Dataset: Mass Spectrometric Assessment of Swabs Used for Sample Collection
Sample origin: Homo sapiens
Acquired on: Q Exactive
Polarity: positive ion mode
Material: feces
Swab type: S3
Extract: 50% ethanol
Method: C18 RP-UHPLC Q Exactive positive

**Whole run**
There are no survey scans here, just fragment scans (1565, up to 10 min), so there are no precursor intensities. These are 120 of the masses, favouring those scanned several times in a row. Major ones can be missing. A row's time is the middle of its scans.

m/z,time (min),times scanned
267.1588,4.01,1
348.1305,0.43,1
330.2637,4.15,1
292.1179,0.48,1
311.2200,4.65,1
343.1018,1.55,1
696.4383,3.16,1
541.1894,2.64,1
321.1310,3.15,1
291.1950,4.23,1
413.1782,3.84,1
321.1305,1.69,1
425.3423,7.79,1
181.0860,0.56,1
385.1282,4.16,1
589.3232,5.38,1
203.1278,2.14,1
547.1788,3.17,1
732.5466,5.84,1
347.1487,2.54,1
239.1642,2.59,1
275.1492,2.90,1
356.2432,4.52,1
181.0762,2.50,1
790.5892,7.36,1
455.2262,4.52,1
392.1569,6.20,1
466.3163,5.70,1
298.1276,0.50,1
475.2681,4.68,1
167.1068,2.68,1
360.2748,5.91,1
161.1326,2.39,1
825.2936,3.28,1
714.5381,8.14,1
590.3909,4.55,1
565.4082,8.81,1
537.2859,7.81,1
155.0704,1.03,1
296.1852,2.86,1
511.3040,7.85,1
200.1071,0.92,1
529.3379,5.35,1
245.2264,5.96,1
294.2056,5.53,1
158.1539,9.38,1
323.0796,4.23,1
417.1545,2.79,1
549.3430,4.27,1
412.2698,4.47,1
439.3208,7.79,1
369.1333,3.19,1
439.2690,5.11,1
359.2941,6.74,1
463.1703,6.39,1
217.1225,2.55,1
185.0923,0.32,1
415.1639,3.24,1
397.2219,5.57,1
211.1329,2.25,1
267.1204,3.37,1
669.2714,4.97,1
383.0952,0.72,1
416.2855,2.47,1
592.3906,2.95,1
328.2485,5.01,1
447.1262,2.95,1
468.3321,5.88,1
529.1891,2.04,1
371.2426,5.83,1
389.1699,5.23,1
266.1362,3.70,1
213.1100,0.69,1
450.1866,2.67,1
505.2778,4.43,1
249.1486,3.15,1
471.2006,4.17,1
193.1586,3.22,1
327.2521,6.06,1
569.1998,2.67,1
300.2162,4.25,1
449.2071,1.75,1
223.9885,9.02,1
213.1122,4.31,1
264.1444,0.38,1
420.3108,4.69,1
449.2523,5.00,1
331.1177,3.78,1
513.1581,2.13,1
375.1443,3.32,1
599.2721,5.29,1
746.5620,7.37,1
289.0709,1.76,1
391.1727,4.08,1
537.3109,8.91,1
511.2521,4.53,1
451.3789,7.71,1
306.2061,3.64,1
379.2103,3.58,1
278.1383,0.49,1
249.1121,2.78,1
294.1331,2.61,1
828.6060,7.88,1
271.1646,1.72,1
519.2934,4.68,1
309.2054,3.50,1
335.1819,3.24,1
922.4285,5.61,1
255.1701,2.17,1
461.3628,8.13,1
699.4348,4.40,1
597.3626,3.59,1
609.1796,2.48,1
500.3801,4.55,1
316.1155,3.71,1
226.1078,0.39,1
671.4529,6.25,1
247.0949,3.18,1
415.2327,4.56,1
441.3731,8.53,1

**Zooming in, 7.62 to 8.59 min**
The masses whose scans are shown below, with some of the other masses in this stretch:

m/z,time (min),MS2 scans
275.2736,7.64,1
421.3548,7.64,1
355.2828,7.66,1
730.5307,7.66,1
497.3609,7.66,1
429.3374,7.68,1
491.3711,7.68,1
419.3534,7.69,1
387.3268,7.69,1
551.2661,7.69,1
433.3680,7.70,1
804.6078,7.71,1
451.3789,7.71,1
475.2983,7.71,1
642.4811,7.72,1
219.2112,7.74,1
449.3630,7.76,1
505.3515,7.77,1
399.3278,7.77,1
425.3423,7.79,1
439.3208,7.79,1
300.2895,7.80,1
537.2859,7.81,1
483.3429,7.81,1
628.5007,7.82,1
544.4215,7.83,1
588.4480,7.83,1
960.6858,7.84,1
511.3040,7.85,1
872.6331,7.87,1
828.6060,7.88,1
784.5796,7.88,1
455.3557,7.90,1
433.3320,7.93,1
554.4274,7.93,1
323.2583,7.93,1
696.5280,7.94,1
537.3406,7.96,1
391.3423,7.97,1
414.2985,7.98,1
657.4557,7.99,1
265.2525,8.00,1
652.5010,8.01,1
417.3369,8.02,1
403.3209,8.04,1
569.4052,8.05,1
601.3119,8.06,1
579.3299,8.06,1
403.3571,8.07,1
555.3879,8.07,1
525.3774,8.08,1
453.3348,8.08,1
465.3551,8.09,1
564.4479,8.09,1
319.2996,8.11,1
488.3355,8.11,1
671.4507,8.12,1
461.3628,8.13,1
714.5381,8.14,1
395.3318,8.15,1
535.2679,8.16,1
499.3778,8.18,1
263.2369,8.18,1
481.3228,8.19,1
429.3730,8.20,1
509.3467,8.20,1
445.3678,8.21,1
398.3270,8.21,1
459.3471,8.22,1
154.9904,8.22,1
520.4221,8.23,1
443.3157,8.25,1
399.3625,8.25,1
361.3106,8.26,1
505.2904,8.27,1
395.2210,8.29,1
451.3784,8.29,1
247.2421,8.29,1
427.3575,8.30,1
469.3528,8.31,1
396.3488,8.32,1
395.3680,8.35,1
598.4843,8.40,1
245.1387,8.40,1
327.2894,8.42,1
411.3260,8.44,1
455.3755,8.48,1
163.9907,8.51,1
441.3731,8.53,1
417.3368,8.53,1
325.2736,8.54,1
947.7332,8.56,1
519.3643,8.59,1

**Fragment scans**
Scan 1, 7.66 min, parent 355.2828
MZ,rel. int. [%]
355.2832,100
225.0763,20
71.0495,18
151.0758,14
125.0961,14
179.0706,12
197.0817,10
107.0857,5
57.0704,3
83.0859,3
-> Ion formula probably C21H39O4+. A better scan would help confirm this.

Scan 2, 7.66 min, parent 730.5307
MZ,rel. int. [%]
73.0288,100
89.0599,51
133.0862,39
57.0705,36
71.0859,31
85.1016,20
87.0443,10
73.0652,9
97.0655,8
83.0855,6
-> Ion formula probably C36H76NO13+. This spectrum alone may not be enough to confirm it.

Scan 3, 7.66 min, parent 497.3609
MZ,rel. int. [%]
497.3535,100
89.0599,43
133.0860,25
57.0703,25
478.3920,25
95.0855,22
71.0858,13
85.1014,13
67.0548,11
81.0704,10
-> By mass alone: 133.0860 C6H13O3+, 95.0855 C7H11+, 89.0599 C4H9O2+, 71.0858 C5H11+, 57.0703 C4H9+.

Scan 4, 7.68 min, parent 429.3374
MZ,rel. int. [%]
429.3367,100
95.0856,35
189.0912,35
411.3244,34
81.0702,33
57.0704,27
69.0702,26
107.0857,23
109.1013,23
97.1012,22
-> [M+H]+ of C28H44O3. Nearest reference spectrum Ergosterol peroxide, CC(C)C(C)C=CC(C)C1CCC2C1(C)CCC1C23C=CC2(CC(O)CCC12C)OO3; the fit is partial, so an isomer is as likely.

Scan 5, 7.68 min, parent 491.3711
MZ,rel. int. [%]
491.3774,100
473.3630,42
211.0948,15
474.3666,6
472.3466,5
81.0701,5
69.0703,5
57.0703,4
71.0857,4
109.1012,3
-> By mass alone: 109.1012 C8H13+, 81.0701 C6H9+, 71.0857 C5H11+, 69.0703 C5H9+, 57.0703 C4H9+. Formula candidates: C28H52NaO5+ 0.60. The first would be C28H52O5 as [M+Na]+.

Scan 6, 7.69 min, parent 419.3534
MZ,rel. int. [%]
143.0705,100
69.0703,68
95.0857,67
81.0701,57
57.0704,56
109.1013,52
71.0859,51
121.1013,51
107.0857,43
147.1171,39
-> Ion formula C27H47O3+; adduct and structure open.

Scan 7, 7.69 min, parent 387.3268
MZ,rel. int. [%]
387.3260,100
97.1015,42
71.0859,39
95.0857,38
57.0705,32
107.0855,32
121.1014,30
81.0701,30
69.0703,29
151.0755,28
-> Ion formula probably C26H43O2+.

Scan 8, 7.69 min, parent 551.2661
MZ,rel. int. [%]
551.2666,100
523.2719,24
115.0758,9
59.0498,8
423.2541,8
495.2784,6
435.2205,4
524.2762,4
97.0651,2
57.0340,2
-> Neutral losses: CO to 523.2719. By mass alone: 115.0758 C6H11O2+, 97.0651 C6H9O+, 59.0498 C3H7O+, 57.0340 C3H5O+.

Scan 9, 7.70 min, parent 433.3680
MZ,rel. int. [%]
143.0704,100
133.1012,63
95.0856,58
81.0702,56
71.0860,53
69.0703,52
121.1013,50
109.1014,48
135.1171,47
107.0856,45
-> Ion formula C28H49O3+; adduct and structure open.

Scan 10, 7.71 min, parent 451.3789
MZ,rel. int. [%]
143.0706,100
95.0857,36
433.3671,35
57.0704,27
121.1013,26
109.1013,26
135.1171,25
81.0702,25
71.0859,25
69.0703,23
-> The ion is best explained as C28H51O4+.

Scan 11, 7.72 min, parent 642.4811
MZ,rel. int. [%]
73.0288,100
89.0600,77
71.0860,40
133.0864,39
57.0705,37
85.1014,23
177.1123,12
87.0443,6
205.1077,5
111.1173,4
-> C32H68NO11+; most likely C32H64O11 as [M+NH4]+. No structure assigned.
Structure candidates for C32H64O11 [M+NH4]+, most likely first: CCCCCCCCCCCCCOCCOCCOCCOCCOCCOCCOCCOCCOCCOC=O (in silico), p=15% | CCCCCCCCCCCCCOCCOCCOCCOCCOCCOCCOCCOCCOCCC(=O)O, p=5% | none of these, p=80%

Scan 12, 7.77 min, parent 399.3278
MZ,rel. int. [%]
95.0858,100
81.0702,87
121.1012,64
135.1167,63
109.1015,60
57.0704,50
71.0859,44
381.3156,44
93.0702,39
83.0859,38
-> Ion formula probably C27H43O2+.

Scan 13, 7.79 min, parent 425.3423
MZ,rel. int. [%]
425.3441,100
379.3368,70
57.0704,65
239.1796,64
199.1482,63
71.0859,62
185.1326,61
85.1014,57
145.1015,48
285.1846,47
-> Ion formula C29H45O2+; adduct and structure open.

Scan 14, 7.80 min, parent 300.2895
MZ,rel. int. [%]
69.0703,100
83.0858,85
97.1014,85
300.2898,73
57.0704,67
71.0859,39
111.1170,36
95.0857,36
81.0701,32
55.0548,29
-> Ion formula C18H38NO2+; adduct and structure open. Class: Fatty Acyls.

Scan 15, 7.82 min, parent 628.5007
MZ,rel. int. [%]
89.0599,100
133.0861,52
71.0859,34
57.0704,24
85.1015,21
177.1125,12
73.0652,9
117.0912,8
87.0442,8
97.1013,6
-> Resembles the [M+NH4]+ spectrum of Polidocanol (CCCCCCCCCCCCOCCOCCOCCOCCOCCOCCOCCOCCOCCO, m/z 600.4681); the precursor differs by +C2H4. So [M+NH4]+ of C32H66O10. Probably C2H4 more (chain two carbons longer, or two methyls); the site is not known. The scaffold is a hypothesis.

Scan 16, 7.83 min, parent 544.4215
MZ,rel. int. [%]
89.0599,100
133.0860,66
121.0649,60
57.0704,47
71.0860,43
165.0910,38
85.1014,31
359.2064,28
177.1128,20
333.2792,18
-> C30H58NO7+; most likely C30H54O7 as [M+NH4]+. No structure assigned. Class: Benzene and substituted derivatives.

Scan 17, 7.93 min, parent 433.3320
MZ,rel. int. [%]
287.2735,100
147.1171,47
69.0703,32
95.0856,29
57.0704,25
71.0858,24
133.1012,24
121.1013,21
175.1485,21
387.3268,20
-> Ion formula probably C27H45O4+.

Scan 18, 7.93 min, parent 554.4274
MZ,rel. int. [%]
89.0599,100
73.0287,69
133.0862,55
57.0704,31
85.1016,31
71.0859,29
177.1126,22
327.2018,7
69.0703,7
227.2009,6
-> C28H60NO9+; most likely C28H56O9 as [M+NH4]+. No structure assigned.
Structure candidates for C28H56O9 [M+NH4]+, most likely first: CCCCCCCCCCCCCC(=O)OCCOCCOCCOCCOCCOCCOCCO, p=25% | none of these, p=75%

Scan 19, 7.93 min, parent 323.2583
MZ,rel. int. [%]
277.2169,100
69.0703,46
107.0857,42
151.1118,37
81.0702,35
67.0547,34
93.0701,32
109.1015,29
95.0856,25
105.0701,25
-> Neutral losses: C2H6O to 277.2169. A weak lead: FA 18:3;O ethyl ester, C20H34O3, [M+H]+.

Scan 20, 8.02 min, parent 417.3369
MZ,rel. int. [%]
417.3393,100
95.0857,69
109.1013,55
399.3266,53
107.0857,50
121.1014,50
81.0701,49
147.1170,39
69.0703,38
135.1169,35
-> Ion formula C27H45O3+; adduct and structure open.

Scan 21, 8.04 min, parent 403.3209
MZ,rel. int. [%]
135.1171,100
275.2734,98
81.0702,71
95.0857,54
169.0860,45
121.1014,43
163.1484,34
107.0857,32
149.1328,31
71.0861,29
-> Ion formula C26H43O3+; adduct and structure open.

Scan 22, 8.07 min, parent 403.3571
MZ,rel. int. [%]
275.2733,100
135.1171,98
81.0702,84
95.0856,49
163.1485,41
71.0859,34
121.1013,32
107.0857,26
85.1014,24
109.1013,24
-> Ion formula C27H47O2+; adduct and structure open.

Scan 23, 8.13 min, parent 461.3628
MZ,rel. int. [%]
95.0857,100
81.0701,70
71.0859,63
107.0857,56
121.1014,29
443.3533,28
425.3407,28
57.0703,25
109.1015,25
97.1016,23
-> Ion formula C29H49O4+; adduct and structure open.

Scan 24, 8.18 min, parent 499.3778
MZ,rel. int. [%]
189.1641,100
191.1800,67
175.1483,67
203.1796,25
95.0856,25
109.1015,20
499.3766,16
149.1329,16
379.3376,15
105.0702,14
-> Ion formula C32H51O4+; adduct and structure open. Class: Prenol lipids.

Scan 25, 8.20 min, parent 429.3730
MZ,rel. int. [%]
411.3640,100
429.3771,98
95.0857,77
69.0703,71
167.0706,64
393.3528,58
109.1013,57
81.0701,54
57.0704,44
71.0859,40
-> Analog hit: cholestan-6-oxo-3,5-diol (LMST01010126) | CC(C)CCCC(C)C1CCC2C3CC(=O)C4(O)CC(O)CCC4(C)C3CCC12C | [M+H-H2O]+ | delta +28.0313 | +C2H4. Ion formula C29H49O2+. The link is tentative.

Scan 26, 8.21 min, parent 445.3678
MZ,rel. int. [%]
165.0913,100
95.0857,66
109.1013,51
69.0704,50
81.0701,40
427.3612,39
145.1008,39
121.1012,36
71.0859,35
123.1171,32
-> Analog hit: Cholestan-3-One | CC(C)CCCC(C)C1CCC2C3CCC4CC(=O)CCC4(C)C3CCC12C | [M+H]+ | delta +58.0055 | +C2H2O2. That gives C29H48O3 ([M+H]+). The scaffold is a hypothesis.

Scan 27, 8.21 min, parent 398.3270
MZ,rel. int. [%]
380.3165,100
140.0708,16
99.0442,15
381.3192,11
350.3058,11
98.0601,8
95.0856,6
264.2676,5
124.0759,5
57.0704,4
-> Ion formula C23H44NO4+; adduct and structure open.

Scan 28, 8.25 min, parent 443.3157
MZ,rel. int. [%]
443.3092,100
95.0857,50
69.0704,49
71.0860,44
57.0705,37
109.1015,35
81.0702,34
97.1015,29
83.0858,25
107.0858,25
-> Level 3: related to the [M+H]+ ion of Ergosterol peroxide, CC(C)C(C)C=CC(C)C1CCC2C1(C)CCC1C23C=CC2(CC(O)CCC12C)OO3, with +O -H2 (+13.9793 Da). That gives C28H42O4 ([M+H]+). The link is tentative.

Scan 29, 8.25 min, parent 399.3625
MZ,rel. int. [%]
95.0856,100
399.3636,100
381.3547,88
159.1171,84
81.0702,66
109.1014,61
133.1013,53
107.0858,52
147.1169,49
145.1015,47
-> Ion formula C28H47O+; adduct and structure open. Class: Steroids and steroid derivatives.

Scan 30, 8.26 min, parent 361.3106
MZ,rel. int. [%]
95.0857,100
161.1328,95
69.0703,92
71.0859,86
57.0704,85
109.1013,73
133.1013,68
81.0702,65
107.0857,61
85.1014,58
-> Ion formula probably C24H41O2+.

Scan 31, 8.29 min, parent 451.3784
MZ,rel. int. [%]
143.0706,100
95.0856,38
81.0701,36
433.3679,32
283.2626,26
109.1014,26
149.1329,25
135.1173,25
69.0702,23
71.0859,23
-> Precursor ion composition C28H51O4+; no structure assigned.

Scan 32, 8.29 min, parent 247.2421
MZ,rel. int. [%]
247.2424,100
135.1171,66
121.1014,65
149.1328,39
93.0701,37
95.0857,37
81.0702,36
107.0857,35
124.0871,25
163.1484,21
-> Ion formula C18H31+; adduct and structure open.

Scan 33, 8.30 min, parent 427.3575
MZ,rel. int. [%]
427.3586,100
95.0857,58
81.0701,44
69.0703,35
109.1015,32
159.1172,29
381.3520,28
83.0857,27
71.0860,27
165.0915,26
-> Ion formula C29H47O2+; adduct and structure open. Class: Steroids and steroid derivatives.

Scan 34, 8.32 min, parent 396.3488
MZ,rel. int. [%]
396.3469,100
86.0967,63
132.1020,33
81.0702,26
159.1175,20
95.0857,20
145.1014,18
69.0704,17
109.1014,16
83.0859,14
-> Level 3: C24H45NO3 | [M+H]+ | FA 18:1 amide of leucine or isomer. Compound class: N-acyl amide.

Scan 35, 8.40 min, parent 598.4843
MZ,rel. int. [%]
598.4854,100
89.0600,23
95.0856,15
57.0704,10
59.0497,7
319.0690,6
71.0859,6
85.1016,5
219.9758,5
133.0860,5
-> By mass alone: 95.0856 C7H11+, 89.0600 C4H9O2+, 71.0859 C5H11+, 59.0497 C3H7O+, 57.0704 C4H9+.

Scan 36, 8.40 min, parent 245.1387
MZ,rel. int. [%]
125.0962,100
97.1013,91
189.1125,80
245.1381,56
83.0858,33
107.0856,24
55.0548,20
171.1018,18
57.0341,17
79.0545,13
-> Ion formula C12H21O5+; adduct and structure open.

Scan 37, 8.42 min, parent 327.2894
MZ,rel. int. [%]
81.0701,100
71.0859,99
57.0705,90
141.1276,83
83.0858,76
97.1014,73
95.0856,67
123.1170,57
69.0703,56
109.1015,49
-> Ion formula C20H39O3+; adduct and structure open.

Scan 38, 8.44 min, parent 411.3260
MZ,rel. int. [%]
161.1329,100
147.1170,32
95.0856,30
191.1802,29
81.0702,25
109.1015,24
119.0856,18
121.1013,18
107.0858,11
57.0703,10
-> Ion formula probably C28H43O2+.

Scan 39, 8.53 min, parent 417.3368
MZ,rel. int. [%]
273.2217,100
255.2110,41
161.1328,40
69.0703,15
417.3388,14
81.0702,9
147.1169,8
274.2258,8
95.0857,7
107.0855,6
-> Putatively Tigogenin (C27H44O3, [M+H]+): CC1CCC2(OC1)OC1CC3C4CCC5CC(O)CCC5(C)C4CCC3(C)C1C2C

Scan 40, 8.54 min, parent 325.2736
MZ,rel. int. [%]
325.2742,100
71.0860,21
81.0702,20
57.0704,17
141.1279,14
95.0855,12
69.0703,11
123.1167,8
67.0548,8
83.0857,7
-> Ion formula C20H37O3+; adduct and structure open.

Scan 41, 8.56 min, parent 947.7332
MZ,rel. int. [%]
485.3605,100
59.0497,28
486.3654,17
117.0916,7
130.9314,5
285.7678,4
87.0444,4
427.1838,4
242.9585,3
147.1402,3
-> C58H100NaO8+; most likely C29H50O4 as [2M+Na]+. No structure assigned. Another ion of the same compound would help confirm this.

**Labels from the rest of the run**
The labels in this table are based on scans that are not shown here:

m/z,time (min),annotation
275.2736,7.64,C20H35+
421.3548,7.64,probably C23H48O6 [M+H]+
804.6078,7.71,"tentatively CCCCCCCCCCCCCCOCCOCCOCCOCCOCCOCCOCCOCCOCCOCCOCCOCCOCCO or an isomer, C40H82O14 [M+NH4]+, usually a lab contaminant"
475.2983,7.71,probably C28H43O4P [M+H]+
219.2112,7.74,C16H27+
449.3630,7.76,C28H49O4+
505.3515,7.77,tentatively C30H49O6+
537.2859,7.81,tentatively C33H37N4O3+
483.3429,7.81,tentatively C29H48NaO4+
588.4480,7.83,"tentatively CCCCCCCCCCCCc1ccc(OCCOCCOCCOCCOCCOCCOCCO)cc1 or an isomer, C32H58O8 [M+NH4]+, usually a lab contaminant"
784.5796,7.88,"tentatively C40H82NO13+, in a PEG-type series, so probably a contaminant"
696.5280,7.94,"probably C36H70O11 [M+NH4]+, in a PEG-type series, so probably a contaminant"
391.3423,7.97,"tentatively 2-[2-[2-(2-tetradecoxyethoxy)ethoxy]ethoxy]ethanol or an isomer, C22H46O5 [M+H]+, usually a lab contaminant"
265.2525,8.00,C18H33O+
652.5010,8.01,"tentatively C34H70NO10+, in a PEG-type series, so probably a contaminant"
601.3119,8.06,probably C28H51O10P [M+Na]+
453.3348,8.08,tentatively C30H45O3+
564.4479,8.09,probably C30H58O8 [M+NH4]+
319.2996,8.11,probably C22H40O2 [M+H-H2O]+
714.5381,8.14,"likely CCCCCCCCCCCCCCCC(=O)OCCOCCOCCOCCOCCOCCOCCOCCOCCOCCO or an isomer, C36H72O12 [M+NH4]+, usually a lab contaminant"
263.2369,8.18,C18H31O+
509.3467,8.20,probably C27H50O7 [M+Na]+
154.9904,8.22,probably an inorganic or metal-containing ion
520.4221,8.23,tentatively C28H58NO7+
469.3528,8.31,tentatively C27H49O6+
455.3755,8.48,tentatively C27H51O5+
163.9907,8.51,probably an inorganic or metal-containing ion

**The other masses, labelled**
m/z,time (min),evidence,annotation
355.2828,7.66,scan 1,tentatively C21H39O4+
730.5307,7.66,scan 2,tentatively C36H76NO13+
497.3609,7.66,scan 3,no label
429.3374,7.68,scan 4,"tentatively Ergosterol peroxide or an isomer, C28H44O3 [M+H]+"
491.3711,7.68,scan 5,no label
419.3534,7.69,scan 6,C27H47O3+
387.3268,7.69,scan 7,tentatively C26H43O2+
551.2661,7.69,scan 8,no label
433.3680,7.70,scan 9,C28H49O3+
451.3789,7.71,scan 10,C28H51O4+
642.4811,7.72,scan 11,probably C32H64O11 [M+NH4]+
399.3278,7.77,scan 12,tentatively C27H43O2+
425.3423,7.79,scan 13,C29H45O2+
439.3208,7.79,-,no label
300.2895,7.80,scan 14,C18H38NO2+
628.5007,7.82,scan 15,probably C32H66O10 [M+NH4]+
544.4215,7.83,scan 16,probably C30H54O7 [M+NH4]+
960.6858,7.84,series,"probably an ethoxylated polymer, in a series 44.026 Da apart in neutral mass"
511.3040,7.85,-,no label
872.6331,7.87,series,"probably an ethoxylated polymer, in a series 44.026 Da apart in neutral mass"
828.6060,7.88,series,"probably an ethoxylated polymer, in a series 44.026 Da apart in neutral mass"
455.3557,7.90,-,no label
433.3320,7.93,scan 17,tentatively C27H45O4+
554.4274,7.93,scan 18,probably C28H56O9 [M+NH4]+
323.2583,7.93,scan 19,"tentatively FA 18:3;O ethyl ester, C20H34O3 [M+H]+"
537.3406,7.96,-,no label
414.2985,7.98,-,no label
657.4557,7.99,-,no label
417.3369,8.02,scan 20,C27H45O3+
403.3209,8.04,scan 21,C26H43O3+
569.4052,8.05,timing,probably [M+Na]+ of the molecule that gives 564.4479 (C30H58O8)
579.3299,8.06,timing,probably [M+H]+ of the molecule that gives 601.3119 (C28H51O10P)
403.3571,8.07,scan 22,C27H47O2+
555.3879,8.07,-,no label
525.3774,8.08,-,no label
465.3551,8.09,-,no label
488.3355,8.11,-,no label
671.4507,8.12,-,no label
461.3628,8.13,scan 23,C29H49O4+
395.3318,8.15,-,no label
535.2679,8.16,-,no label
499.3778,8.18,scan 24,C32H51O4+
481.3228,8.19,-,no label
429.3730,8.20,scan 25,C29H49O2+
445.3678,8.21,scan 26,probably C29H48O3 [M+H]+
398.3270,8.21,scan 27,C23H44NO4+
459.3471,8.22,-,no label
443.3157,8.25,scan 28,probably C28H42O4 [M+H]+
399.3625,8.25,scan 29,C28H47O+
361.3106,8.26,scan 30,tentatively C24H41O2+
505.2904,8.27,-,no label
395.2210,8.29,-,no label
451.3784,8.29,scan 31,C28H51O4+
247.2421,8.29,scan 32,C18H31+
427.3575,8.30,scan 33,C29H47O2+
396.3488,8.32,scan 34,"tentatively FA 18:1 amide of leucine or an isomer, C24H45NO3 [M+H]+"
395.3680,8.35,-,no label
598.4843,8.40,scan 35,no label
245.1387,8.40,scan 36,C12H21O5+
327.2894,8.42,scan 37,C20H39O3+
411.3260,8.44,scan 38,tentatively C28H43O2+
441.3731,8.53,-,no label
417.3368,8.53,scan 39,"putatively Tigogenin, C27H44O3 [M+H]+"
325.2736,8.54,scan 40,C20H37O3+
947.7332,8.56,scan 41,probably C29H50O4 [2M+Na]+
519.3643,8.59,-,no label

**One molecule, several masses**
- At 8.06 min, 2 masses probably come from one molecule, C28H51O10P: 601.3119 [M+Na]+ and 579.3299 [M+H]+.
- At 8.09 min, 2 masses probably come from one molecule, C30H58O8: 564.4479 [M+NH4]+ and 569.4052 [M+Na]+.